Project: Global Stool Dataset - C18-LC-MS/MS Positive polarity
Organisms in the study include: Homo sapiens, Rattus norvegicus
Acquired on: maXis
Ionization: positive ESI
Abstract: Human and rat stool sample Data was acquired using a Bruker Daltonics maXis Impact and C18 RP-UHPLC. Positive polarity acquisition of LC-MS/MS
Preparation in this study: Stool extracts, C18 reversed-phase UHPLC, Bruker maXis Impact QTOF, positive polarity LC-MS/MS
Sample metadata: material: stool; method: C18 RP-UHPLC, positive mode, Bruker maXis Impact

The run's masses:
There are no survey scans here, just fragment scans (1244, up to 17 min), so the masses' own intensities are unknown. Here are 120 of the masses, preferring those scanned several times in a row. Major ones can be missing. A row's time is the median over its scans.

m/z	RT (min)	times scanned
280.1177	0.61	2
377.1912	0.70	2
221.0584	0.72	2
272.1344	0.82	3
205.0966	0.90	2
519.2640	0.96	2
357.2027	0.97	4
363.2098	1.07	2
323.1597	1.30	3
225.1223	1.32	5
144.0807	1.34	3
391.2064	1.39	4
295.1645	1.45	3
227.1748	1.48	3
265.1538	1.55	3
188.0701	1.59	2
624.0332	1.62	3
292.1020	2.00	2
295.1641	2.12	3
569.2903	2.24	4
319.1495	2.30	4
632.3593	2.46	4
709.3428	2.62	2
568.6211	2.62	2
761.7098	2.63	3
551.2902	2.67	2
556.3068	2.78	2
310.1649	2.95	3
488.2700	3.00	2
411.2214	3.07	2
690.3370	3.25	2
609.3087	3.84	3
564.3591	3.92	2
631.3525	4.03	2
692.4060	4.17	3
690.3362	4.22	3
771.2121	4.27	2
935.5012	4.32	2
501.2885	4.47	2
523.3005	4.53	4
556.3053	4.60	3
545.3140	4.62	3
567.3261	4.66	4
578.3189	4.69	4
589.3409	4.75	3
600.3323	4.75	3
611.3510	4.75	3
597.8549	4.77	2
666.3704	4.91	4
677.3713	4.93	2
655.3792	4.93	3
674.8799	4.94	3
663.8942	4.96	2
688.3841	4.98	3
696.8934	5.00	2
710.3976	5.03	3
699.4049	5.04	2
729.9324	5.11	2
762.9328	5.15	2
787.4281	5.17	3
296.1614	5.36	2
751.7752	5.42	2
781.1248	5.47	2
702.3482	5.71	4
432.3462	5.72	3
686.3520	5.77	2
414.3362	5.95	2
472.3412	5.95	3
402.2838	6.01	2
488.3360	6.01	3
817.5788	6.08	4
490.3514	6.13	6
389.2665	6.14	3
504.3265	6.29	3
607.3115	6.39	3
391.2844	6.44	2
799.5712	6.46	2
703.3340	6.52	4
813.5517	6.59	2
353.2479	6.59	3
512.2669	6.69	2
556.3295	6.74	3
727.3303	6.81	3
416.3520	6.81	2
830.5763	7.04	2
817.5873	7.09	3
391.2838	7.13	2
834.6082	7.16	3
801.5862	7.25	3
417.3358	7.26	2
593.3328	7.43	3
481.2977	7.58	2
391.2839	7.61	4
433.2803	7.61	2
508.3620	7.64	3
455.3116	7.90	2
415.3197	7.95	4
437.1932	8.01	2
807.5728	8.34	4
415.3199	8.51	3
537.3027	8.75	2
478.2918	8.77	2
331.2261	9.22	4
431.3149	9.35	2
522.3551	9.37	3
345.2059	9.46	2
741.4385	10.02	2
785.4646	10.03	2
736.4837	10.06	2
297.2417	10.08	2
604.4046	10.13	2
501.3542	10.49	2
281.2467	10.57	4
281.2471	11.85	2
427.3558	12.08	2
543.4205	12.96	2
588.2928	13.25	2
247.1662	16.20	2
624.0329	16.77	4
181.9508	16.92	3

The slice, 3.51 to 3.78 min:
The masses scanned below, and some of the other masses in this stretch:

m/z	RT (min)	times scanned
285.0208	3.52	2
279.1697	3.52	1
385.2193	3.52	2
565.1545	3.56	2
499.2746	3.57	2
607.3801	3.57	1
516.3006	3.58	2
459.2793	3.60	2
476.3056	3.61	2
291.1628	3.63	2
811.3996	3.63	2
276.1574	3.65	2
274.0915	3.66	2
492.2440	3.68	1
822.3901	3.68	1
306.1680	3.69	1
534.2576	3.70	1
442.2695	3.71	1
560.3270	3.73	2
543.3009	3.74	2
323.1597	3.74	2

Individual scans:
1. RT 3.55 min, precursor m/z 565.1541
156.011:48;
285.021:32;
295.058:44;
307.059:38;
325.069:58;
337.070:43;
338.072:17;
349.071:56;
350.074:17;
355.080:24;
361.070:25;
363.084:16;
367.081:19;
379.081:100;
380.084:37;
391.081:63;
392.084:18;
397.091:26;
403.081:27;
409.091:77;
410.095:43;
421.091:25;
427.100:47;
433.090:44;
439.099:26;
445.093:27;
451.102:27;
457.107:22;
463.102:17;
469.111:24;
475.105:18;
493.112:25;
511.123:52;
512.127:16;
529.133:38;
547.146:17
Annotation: Ion formula C26H29O14+; adduct and structure open. Likely class: Flavonoids.
Annotated peaks:
  547.146 C26H27O13+ loss of H2O
  529.133 C26H25O12+ loss of 2 H2O
  511.123 C26H23O11+ loss of 3 H2O
  493.112 C26H21O10+
  475.105 C19H23O14+ loss of C7H6
  469.111 C24H21O10+
  463.102 C25H19O9+
  451.102 C24H19O9+
  439.099 C23H19O9+
  433.090 C24H17O8+
  427.100 C22H19O9+ loss of C4H10O5
  421.091 C23H17O8+
  410.095 C22H18O8+•
  403.081 C23H15O7+
  397.091 C21H17O8+ loss of C5H12O6
  367.081 C20H15O7+ loss of C6H14O7
  355.080 C19H15O7+
  337.070 C19H13O6+
  325.069 C18H13O6+
  307.059 C18H11O5+
  295.058 C17H11O5+

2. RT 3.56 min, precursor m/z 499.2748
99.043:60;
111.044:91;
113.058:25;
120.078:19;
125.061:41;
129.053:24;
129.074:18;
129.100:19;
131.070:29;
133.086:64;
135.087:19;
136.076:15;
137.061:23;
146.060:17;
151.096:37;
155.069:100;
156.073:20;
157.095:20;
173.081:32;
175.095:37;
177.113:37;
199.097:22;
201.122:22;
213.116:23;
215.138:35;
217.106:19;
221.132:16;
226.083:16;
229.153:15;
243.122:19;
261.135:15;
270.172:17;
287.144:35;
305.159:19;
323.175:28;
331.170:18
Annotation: By mass alone: 131.070 C6H11O3+. No confident formula. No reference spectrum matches.

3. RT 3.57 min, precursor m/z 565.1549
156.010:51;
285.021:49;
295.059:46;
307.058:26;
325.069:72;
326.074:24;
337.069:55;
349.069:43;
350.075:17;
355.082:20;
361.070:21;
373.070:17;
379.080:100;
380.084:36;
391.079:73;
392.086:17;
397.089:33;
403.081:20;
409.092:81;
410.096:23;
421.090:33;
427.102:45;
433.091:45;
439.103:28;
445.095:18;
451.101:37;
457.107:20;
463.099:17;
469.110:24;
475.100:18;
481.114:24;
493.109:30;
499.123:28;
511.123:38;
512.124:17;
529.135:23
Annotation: Ion formula C26H29O14+; adduct and structure open. Likely class: Flavonoids.
Annotated peaks:
  529.135 C26H25O12+ loss of 2 H2O
  511.123 C26H23O11+ loss of 3 H2O
  499.123 C25H23O11+
  493.109 C26H21O10+
  481.114 C25H21O10+
  475.100 C26H19O9+
  469.110 C24H21O10+
  463.099 C25H19O9+
  451.101 C24H19O9+
  445.095 C18H21O13+ loss of C8H8O
  439.103 C23H19O9+
  433.091 C24H17O8+
  427.102 C22H19O9+ loss of C4H10O5
  421.090 C23H17O8+
  403.081 C23H15O7+
  397.089 C21H17O8+ loss of C5H12O6
  355.082 C19H15O7+
  350.075 C20H14O6+•
  337.069 C19H13O6+
  325.069 C18H13O6+
  307.058 C18H11O5+
  295.059 C17H11O5+
  285.021 C11H9O9+

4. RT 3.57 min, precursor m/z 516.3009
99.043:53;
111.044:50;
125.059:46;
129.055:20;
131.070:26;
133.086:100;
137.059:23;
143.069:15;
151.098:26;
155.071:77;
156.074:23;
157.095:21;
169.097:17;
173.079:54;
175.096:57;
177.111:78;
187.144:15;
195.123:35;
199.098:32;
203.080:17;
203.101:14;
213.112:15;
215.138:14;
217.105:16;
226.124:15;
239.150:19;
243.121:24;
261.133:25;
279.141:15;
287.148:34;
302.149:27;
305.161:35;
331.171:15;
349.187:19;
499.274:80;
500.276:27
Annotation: Tentative composition C22H46NO12+.
Annotated peaks:
  499.274 C22H43O12+ loss of NH3
  279.141 C12H23O7+
  261.133 C12H21O6+
  243.121 C12H19O5+
  239.150 C10H23O6+
  217.105 C10H17O5+
  213.112 C11H17O4+
  199.098 C13H13NO+•
  195.123 C8H19O5+
  177.111 C8H17O4+
  175.096 C8H15O4+
  173.079 C8H13O4+
  155.071 C11H9N+•
  151.098 C9H13NO+•
  143.069 C7H11O3+
  137.059 C8H9O2+
  133.086 C6H13O3+
  131.070 C6H11O3+
  129.055 C6H9O3+
  125.059 C7H9O2+
  111.044 C6H7O2+
  99.043 C5H7O2+

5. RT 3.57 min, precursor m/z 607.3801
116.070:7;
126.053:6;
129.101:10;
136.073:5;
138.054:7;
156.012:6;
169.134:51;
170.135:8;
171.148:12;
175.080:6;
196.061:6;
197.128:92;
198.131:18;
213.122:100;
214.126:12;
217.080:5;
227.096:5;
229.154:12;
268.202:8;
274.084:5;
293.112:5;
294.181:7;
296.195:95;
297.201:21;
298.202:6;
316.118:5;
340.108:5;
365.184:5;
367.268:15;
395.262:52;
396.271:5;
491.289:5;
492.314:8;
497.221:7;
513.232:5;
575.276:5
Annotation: [M+H]+ of C30H50N6O7; a weak lead is CC(C)C(NC(=O)C1CCCN1)C(=O)NC(C(=O)NC(C(=O)N1CCCC1C(=O)N1CCCC1C(=O)O)C(C)C)C(C)C or something close to it. Likely class: Polypeptides.
Annotated peaks:
  492.314 C25H42N5O5+ loss of C5H9NO2
  296.195 C15H26N3O3+
  294.181 C15H24N3O3+
  268.202 C14H26N3O2+
  229.154 C11H21N2O3+
  227.096 C5H15N4O6+
  213.122 C10H17N2O3+
  197.128 C10H17N2O2+
  171.148 C9H19N2O+
  169.134 C9H17N2O+
  138.054 C7H8NO2+
  129.101 C6H13N2O+
  116.070 C5H10NO2+

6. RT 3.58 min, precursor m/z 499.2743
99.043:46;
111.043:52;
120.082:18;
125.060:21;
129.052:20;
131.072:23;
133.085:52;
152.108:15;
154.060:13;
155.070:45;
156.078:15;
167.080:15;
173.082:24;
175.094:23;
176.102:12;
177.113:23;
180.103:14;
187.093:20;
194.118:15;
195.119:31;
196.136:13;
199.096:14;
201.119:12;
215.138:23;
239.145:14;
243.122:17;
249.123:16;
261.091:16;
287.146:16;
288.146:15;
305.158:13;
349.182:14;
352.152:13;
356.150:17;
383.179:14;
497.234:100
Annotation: By mass alone: 152.108 C9H14NO+, 125.060 C7H9O2+, 120.082 C8H10N+. No confident formula. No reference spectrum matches.

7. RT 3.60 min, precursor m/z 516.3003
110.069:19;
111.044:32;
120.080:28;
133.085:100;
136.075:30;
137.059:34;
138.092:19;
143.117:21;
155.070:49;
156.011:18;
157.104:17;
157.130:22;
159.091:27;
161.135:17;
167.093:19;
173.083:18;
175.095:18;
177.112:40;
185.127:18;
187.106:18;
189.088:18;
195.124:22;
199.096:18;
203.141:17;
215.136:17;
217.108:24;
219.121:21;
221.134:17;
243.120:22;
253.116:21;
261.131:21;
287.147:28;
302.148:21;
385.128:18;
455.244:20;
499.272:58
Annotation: Tentative composition C22H46NO12+. A better scan would help confirm this.
Annotated peaks:
  499.272 C22H43O12+ loss of NH3
  261.131 C12H21O6+
  243.120 C12H19O5+
  219.121 C10H19O5+
  217.108 C10H17O5+
  203.141 C14H19O+
  199.096 C10H15O4+
  195.124 C11H17NO2+•
  177.112 C8H17O4+
  175.095 C8H15O4+
  173.083 C11H11NO+•
  167.093 C9H13NO2+•
  155.070 C8H11O3+
  137.059 C8H9O2+
  133.085 C6H13O3+
  111.044 C6H7O2+

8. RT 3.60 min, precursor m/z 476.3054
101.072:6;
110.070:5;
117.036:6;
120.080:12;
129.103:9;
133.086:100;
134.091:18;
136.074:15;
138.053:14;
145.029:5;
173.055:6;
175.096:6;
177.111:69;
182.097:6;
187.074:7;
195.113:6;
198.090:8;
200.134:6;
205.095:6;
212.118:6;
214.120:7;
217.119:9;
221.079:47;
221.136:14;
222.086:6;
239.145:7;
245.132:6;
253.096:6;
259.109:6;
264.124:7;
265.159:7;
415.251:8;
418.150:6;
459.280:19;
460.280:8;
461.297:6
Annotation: [M+NH4]+ of C20H42O11, probably decaethylene glycol, OCCOCCOCCOCCOCCOCCOCCOCCOCCOCCO.
Annotated peaks:
  459.280 C20H43O11+ loss of NH3
  415.251 C18H39O10+ loss of C2H7NO
  245.132 C19H17+
  221.079 C12H13O4+
  198.090 C13H12NO+
  187.074 C12H11O2+
  177.111 C8H17O4+
  175.096 C8H15O4+
  145.029 C9H5O2+
  133.086 C6H13O3+
Chance of each structure for C20H42O11 [M+NH4]+:
  decaethylene glycol, OCCOCCOCCOCCOCCOCCOCCOCCOCCOCCO, p=81%
  something else, p=19%

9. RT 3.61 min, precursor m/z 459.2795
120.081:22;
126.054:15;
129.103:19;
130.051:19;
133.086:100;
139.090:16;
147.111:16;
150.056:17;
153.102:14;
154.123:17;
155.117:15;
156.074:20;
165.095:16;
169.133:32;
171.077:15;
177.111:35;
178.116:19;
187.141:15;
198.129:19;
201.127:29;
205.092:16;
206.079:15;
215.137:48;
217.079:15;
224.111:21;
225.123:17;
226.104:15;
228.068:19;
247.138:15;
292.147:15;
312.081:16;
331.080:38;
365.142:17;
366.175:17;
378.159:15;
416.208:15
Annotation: Comes out with scan 8, and together they fit one molecule, C20H42O11, as [M+NH4]+ there and [M+H]+ here. From this scan alone: By mass alone: 133.086 C6H13O3+, 120.081 C8H10N+. No confident formula. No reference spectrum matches.

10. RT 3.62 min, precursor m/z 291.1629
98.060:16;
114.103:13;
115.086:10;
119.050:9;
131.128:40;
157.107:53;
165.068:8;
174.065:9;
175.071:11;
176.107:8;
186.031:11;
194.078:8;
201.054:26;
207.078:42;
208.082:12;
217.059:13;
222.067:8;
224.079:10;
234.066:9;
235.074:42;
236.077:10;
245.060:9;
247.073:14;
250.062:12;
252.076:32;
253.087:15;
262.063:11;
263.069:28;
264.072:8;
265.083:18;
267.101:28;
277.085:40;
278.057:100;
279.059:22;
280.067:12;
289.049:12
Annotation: By mass alone: 131.128 C5H15N4+. No confident formula. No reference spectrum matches.

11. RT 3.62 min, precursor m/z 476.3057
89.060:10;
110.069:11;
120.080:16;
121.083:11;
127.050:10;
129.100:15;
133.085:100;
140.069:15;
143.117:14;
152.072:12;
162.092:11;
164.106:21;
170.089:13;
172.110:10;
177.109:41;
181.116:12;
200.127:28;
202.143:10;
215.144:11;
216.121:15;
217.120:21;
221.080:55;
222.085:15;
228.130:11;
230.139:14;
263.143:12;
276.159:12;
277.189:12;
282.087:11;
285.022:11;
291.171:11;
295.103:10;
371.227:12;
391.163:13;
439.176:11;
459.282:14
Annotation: Tentative composition C20H46NO11+. A better scan would help confirm this.
Annotated peaks:
  371.227 C16H35O9+ loss of C4H11NO2
  230.139 C11H20NO4+
  221.080 C12H13O4+
  217.120 C14H17O2+
  216.121 C10H18NO4+
  215.144 C15H19O+
  202.143 C10H20NO3+
  200.127 C10H18NO3+
  172.110 C12H14N+
  164.106 C10H14NO+
  133.085 C6H13O3+
  89.060 C4H9O2+

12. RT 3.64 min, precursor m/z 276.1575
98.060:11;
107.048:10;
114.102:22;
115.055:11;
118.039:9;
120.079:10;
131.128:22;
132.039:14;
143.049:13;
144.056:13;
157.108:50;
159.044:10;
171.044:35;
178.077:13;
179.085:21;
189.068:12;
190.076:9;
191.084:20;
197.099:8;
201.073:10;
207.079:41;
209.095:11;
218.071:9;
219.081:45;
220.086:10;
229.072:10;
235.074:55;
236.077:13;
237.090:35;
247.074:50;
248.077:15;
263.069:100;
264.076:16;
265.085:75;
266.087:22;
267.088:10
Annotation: By mass alone: 131.128 C5H15N4+, 98.060 C5H8NO+. No confident formula. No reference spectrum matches.

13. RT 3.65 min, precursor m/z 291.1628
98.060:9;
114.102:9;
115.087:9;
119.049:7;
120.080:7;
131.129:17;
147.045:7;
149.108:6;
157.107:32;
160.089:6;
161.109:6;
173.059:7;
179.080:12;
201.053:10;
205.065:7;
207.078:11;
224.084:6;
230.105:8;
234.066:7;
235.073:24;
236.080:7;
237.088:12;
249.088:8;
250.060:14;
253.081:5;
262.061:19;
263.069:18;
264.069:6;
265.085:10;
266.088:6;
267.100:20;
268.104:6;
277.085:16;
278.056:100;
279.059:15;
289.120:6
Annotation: By mass alone: 131.129 C5H15N4+, 120.080 C8H10N+. No confident formula. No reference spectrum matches.

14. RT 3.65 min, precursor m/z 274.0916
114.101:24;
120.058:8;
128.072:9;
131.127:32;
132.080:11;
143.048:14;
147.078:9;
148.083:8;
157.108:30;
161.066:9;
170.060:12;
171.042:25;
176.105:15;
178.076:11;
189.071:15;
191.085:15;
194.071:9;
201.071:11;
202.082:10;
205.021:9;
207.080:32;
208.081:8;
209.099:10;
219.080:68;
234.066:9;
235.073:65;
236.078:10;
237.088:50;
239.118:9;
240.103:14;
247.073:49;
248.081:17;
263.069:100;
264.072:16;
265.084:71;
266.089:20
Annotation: Mass differences fit H2S to 240.103. No confident formula. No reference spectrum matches.

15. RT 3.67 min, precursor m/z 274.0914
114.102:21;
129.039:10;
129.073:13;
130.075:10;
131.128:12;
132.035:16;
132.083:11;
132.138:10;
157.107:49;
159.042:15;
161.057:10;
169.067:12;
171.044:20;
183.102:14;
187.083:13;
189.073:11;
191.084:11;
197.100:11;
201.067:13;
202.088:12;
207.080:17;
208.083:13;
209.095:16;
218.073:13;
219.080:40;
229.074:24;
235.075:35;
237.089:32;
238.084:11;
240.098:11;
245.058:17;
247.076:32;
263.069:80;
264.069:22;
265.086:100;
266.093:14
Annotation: No confident formula. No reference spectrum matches.

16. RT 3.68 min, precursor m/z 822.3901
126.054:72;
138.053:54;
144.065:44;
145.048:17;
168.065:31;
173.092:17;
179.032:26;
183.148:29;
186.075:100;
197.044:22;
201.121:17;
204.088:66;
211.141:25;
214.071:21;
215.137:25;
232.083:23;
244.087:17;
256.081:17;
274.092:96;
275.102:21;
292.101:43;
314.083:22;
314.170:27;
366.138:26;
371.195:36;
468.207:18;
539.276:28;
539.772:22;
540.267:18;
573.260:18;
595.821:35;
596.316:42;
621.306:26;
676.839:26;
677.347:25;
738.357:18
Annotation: By mass alone: 144.065 C6H10NO3+. No confident formula. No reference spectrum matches.

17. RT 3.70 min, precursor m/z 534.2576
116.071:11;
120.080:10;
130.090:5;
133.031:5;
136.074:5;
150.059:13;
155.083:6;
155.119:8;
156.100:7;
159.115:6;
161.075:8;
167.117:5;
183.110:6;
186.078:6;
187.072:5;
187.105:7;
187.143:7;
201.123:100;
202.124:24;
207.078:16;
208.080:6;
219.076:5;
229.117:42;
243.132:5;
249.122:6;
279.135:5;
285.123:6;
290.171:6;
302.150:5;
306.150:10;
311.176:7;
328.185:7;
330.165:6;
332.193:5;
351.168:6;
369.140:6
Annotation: By mass alone: 120.080 C8H10N+, 116.071 C5H10NO2+. No confident formula. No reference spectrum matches.

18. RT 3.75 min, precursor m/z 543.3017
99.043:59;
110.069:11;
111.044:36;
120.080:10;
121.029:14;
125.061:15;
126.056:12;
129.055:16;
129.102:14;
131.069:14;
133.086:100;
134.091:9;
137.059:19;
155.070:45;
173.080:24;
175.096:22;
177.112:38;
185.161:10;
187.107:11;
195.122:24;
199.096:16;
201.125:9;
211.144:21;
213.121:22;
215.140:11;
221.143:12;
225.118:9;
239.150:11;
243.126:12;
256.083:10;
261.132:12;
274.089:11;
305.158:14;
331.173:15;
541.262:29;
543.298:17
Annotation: By mass alone: 133.086 C6H13O3+, 129.055 C6H9O3+, 120.080 C8H10N+, 111.044 C6H7O2+. No confident formula. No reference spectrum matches.

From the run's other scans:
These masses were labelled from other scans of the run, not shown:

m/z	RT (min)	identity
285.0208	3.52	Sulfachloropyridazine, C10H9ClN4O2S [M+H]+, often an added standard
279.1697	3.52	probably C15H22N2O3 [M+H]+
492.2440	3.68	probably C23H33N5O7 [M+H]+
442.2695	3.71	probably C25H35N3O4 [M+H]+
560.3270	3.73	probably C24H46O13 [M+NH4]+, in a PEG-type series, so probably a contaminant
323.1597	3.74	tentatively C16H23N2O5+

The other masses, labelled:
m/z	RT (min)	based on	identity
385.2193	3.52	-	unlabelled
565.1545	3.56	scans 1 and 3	C26H29O14+
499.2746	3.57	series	likely an ethoxylated polymer, one of a series with steps of C2H4O
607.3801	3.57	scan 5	tentatively CC(C)C(NC(=O)C1CCCN1)C(=O)NC(C(=O)NC(C(=O)N1CCCC1C(=O)N1CCCC1C(=O)O)C(C)C)C(C)C or an isomer, C30H50N6O7 [M+H]+
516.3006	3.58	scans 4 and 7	tentatively C22H46NO12+, in a PEG-type series, so probably a contaminant
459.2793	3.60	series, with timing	probably [M+H]+ of the molecule that gives 476.3056 (likely decaethylene glycol), usually a lab contaminant
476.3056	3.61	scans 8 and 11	likely decaethylene glycol, C20H42O11 [M+NH4]+, usually a lab contaminant
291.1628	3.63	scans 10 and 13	unlabelled
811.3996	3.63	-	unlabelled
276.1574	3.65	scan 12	unlabelled
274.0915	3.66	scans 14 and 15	unlabelled
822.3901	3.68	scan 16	unlabelled
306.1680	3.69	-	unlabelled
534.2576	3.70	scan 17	unlabelled
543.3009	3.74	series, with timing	probably [M+H]+ of the molecule that gives 560.3270 (C24H46O13), in a PEG-type series, so probably a contaminant

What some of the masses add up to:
- At 3.61 min, 2 masses probably come from one molecule, likely decaethylene glycol (C20H42O11), usually a lab contaminant: 476.3056 [M+NH4]+ and 459.2793 [M+H]+.
- At 3.73 min, 2 masses probably come from one molecule, C24H46O13, in a PEG-type series, so probably a contaminant: 560.3270 [M+NH4]+ and 543.3009 [M+H]+.